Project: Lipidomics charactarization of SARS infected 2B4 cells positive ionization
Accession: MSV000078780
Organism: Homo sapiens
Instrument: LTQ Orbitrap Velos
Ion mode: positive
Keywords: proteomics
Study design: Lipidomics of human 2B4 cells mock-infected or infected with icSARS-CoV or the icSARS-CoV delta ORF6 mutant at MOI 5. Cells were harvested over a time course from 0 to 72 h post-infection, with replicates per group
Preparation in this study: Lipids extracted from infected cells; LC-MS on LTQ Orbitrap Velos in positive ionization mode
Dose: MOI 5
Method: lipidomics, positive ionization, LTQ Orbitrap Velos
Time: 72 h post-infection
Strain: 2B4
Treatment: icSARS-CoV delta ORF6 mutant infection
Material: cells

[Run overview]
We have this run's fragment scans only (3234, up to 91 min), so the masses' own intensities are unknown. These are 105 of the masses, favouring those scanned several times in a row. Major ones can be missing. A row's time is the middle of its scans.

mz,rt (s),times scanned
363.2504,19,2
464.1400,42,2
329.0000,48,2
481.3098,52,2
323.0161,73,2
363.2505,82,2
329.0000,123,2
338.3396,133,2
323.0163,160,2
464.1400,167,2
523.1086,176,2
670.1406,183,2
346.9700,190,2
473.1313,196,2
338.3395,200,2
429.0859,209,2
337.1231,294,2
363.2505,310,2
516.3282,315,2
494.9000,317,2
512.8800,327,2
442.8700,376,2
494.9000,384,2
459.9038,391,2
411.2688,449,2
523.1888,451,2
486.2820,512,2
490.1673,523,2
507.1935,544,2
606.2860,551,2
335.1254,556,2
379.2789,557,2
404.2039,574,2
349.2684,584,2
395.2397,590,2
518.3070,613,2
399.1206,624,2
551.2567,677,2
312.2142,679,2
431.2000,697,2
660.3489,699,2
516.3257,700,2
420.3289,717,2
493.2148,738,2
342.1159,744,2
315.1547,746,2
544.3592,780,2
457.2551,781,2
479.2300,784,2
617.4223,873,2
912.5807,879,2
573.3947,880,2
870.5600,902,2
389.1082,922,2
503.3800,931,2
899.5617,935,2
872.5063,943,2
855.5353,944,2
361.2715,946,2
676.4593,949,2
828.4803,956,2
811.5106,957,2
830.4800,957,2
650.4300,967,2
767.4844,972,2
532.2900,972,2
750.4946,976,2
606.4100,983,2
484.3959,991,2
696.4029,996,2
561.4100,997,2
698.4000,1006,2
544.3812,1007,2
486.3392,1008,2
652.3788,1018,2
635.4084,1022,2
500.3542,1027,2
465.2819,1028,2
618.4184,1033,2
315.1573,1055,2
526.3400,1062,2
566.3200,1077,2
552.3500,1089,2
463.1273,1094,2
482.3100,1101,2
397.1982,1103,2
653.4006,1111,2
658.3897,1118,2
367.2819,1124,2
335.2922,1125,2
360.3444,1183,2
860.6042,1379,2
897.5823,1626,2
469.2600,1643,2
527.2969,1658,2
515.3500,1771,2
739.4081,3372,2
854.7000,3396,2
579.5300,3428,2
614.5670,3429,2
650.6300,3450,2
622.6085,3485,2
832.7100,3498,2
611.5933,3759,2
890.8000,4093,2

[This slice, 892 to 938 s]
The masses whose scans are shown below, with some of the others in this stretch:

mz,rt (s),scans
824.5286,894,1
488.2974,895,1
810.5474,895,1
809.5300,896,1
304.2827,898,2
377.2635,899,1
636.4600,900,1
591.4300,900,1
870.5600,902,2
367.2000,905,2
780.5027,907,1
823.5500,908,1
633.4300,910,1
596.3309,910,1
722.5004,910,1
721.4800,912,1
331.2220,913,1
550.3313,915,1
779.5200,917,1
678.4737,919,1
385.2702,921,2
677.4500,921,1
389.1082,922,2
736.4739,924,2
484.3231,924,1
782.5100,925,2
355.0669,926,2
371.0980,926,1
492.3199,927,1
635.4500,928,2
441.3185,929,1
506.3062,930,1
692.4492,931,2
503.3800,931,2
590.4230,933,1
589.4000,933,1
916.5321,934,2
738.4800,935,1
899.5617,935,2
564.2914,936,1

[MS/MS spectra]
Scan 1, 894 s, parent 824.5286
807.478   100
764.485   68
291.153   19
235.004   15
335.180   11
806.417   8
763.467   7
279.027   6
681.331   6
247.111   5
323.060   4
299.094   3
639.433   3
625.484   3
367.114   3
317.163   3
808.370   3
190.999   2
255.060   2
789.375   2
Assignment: The ion is C41H78NO15+. A better scan would help confirm this. Much of the strong signal is not assigned to this ion.

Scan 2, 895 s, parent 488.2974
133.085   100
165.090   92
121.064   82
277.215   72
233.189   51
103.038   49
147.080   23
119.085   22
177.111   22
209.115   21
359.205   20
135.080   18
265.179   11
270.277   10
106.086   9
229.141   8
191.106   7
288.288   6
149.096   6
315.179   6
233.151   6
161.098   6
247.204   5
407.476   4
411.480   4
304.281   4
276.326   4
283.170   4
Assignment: Small ions: 106.086 C4H12NO2+. Candidate ion formulas, none certain: C28H42NO6+ 0.33; C21H47NO9P+ 0.13.

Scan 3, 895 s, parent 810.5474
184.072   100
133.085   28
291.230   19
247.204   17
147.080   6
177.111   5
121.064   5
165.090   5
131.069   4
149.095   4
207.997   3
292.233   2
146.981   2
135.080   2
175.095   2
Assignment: A weak lead: PC 40:9, C48H78NO8P, [M+H-H2O]+. (p = 0.50)

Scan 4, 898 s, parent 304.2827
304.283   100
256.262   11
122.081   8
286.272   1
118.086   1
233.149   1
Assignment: Precursor loses H2O to 286.272. [M+H]+ of C17H37NO3; a weak lead is N,N-bis(2-hydroxyethyl)tridecan-1-amine oxide, CCCCCCCCCCCCC[N+]([O-])(CCO)CCO or something close to it. (p = 0.52). Likely class: Organonitrogen compounds.
Structure candidates for C17H37NO3 [M+H]+, most likely first: N,N-bis(2-hydroxyethyl)tridecan-1-amine oxide, CCCCCCCCCCCCC[N+]([O-])(CCO)CCO, p=39% | none of these, p=61%

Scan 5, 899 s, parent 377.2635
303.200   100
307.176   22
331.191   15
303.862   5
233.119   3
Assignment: Best ion formula, uncertain: C21H38NaO4+. A better scan would help confirm this. Much of the strong signal is not assigned to this ion.

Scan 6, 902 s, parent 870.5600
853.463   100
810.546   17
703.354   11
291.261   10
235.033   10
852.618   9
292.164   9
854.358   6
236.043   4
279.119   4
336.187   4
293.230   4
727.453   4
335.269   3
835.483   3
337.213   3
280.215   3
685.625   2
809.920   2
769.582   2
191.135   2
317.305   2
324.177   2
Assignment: Precursor loses C2H4O2 to 810.546. Best ion formula, uncertain: C43H82NO16+. What was isolated is the M+2 isotope of that ion.

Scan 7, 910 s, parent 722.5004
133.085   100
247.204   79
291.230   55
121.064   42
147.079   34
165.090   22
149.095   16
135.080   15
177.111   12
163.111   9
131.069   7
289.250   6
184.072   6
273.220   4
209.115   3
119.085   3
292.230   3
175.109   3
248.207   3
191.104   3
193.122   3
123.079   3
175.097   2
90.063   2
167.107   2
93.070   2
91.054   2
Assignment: Best ion formula, uncertain: C37H72NO12+. A better scan would help confirm this. (p = 0.73).
Structure candidates for C37H68O12 [M+NH4]+, most likely first: CCCCCCCCCc1ccc(OCCOCCOCCOCCOCCOCCOCCOCCOCCOCCOCCO)cc1, p=25% | CCCCCCC(C)(C)c1ccc(OCCOCCOCCOCCOCCOCCOCCOCCOCCOCCOCCO)cc1, p=3% | CCC(C)CCC(CC)c1ccc(OCCOCCOCCOCCOCCOCCOCCOCCOCCOCCOCCO)cc1, p=3% | none of these, p=69%

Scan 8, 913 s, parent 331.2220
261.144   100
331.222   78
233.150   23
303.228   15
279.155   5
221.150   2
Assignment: Precursor loses CO to 303.228. Candidate ion formulas, none certain: C16H31N2O5+ 0.61; C19H32NaO3+ 0.13. Top candidate: [M+H]+ of C16H30N2O5.

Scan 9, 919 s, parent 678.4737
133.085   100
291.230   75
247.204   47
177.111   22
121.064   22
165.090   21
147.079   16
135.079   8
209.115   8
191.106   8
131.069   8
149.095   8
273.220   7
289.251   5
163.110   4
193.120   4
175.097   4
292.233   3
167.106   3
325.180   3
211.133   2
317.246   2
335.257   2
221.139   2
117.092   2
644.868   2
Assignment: [M+NH4]+ of C35H64O11; a weak lead is CCCCCCCCCc1ccc(OCCOCCOCCOCCOCCOCCOCCOCCOCCOCCO)cc1 or something close to it. A better scan would help confirm this. (p = 0.51).
Structure candidates for C35H64O11 [M+NH4]+, most likely first: CCCCCCCCCc1ccc(OCCOCCOCCOCCOCCOCCOCCOCCOCCOCCO)cc1, p=27% | CC(C)CC(C)CC(C)c1ccc(OCCOCCOCCOCCOCCOCCOCCOCCOCCOCCO)cc1, p=5% | CCC(C)CCC(CC)c1ccc(OCCOCCOCCOCCOCCOCCOCCOCCOCCOCCO)cc1, p=5% | CCCCCCC(C)(C)c1ccc(OCCOCCOCCOCCOCCOCCOCCOCCOCCOCCO)cc1, p=3% | none of these, p=60%

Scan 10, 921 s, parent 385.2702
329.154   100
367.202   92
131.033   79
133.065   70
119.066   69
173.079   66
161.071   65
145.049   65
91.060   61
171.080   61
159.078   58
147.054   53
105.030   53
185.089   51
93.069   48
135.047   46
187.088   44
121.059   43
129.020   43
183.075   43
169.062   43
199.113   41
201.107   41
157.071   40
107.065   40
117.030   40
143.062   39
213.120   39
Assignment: Best ion formula, uncertain: C25H37O3+. A better scan would help confirm this. Much of the strong signal is not assigned to this ion.

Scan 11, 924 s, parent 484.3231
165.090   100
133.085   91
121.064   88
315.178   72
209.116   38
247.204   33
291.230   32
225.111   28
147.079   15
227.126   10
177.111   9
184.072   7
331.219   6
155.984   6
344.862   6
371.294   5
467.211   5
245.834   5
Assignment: Candidate ion formulas, none certain: C26H46NO7+ 0.40; C24H47NNaO7+ 0.18.

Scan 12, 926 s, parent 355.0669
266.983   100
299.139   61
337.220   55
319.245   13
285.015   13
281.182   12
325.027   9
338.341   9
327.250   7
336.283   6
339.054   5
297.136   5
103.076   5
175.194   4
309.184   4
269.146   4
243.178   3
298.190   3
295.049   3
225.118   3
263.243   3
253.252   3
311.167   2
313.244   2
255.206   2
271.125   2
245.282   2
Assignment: Reads as siloxane background ion. A better scan would help confirm this. (p = 0.93)

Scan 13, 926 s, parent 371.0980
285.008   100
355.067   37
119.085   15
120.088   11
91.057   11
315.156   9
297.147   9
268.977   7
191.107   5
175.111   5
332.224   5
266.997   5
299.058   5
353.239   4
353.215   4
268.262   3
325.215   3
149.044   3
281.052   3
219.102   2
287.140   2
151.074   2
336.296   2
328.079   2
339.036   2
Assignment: Reads as siloxane background ion. A better scan would help confirm this. (p = 0.91)

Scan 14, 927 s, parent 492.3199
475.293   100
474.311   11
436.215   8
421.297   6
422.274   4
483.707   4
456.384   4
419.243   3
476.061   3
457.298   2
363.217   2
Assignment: Precursor loses NH3 to 475.293, H2O to 474.311. Candidate ion formulas, none certain: C30H42N3O3+ 0.63. Top candidate: [M+H]+ of C30H41N3O3.

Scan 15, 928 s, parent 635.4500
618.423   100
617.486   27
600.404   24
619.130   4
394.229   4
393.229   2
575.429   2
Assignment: Precursor loses NH3 to 618.423. Best ion formula, uncertain: C33H64NO10+. What was isolated is the M+1 isotope of that ion. (p = 0.71)

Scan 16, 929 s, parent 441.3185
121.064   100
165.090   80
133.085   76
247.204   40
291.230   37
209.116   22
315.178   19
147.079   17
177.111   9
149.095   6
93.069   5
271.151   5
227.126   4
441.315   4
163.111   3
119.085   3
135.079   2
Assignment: C25H45O6+; most likely C25H44O6 as [M+H]+. No structure assigned. (p = 0.92). Likely class: Benzene and substituted derivatives. A better scan would help confirm this.
Structure candidates for C25H44O6 [M+H]+, most likely first: CCCCCCC(C)(C)c1ccc(OCCOCCOCCOCCOCCO)cc1, p=21% | CCCCCCCCCc1ccc(OCCOCCOCCOCCOCCO)cc1, p=20% | none of these, p=59%

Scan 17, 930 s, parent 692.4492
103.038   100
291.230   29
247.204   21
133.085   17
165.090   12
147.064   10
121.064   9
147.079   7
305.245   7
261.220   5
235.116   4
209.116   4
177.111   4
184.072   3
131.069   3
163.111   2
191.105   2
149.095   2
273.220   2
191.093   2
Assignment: Candidate ion formulas, none certain: C35H67NO10P+ 0.16.

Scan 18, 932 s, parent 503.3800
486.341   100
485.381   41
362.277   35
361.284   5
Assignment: Best ion formula, uncertain: C30H51N2O4+. A better scan would help confirm this.

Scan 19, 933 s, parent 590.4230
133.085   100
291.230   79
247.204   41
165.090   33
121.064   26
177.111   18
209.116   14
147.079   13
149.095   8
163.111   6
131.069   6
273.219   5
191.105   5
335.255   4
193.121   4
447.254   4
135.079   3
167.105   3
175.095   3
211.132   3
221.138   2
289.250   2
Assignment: [M+NH4]+ of C31H56O9; a weak lead is CCCCCCCCCc1ccc(OCCOCCOCCOCCOCCOCCOCCOCCO)cc1 or something close to it. A better scan would help confirm this. (p = 0.51).
Structure candidates for C31H56O9 [M+NH4]+, most likely first: CCCCCCCCCc1ccc(OCCOCCOCCOCCOCCOCCOCCOCCO)cc1, p=29% | CCCCCCC(C)(C)c1ccc(OCCOCCOCCOCCOCCOCCOCCOCCO)cc1, p=5% | CCC(C)CCC(CC)c1ccc(OCCOCCOCCOCCOCCOCCOCCOCCO)cc1, p=4% | CCCCC(CCCC)c1ccc(OCCOCCOCCOCCOCCOCCOCCOCCO)cc1, p=3% | CCCCCC(C)(CC)c1ccc(OCCOCCOCCOCCOCCOCCOCCOCCO)cc1, p=3% | none of these, p=56%

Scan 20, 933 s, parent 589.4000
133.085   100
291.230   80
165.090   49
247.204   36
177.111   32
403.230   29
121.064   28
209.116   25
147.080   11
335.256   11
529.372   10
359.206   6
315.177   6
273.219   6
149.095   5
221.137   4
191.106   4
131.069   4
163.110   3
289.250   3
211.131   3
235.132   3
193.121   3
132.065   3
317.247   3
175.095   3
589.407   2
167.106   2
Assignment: C30H57N2O9+; most likely C30H53NO9 as [M+NH4]+. No structure assigned. (p = 0.80).
Structure candidates for C30H53NO9 [M+NH4]+, most likely first: CCCCCCCCCc1ccc(OCCOCCOCCOCCOCCOCCOCCOC(N)=O)cc1 (in silico), p=11% | none of these, p=89%

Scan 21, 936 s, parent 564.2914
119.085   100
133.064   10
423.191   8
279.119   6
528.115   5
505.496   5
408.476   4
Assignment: Best ion formula, uncertain: C33H42NO7+. (p = 0.60)

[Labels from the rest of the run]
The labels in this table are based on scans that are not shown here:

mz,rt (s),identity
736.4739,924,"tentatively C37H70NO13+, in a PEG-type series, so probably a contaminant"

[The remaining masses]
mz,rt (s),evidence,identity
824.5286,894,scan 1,"probably C41H78NO15+ (the spectrum may be mixed), in a PEG-type series, so probably a contaminant"
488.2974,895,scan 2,unknown
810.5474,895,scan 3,"tentatively PC 40:9, C48H78NO8P [M+H-H2O]+"
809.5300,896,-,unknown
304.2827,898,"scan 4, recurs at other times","tentatively N,N-bis(2-hydroxyethyl)tridecan-1-amine oxide or an isomer, C17H37NO3 [M+H]+, usually a lab contaminant (perhaps background, or a peak's tail)"
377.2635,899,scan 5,tentatively C21H38NaO4+ (the spectrum may be mixed)
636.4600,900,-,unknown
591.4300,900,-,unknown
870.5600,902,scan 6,perhaps an isotope peak of C43H82NO16+
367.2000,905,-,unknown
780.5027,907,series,"probably a PEG-type polymer or detergent, in a series with steps of C2H4O"
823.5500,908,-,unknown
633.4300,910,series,"probably a PEG-type polymer or detergent, in a series with steps of C2H4O"
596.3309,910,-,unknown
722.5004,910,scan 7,tentatively C37H72NO12+
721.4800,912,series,"probably a PEG-type polymer or detergent, in a series with steps of C2H4O"
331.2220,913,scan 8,unknown
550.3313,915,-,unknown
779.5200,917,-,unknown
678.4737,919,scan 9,"tentatively CCCCCCCCCc1ccc(OCCOCCOCCOCCOCCOCCOCCOCCOCCOCCO)cc1 or an isomer, C35H64O11 [M+NH4]+, usually a lab contaminant"
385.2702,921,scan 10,tentatively C25H37O3+ (the spectrum may be mixed)
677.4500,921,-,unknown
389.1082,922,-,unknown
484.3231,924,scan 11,unknown
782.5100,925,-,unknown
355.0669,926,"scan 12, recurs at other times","probably a siloxane background ion (perhaps background, or a peak's tail)"
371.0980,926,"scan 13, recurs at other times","probably a siloxane background ion (perhaps background, or a peak's tail)"
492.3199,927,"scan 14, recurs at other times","unknown (perhaps background, or a peak's tail)"
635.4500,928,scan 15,perhaps an isotope peak of C33H64NO10+
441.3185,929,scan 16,probably C25H44O6 [M+H]+
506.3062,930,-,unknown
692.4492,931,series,"probably a PEG-type polymer or detergent, in a series with steps of C2H4O"
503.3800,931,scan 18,tentatively C30H51N2O4+
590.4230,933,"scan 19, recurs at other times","tentatively CCCCCCCCCc1ccc(OCCOCCOCCOCCOCCOCCOCCOCCO)cc1 or an isomer, C31H56O9 [M+NH4]+, usually a lab contaminant (perhaps background, or a peak's tail)"
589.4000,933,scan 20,probably C30H53NO9 [M+NH4]+
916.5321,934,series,"probably a PEG-type polymer or detergent, in a series with steps of C2H4O"
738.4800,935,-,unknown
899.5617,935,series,"probably a PEG-type polymer or detergent, in a series with steps of C2H4O"
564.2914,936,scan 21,tentatively C33H42NO7+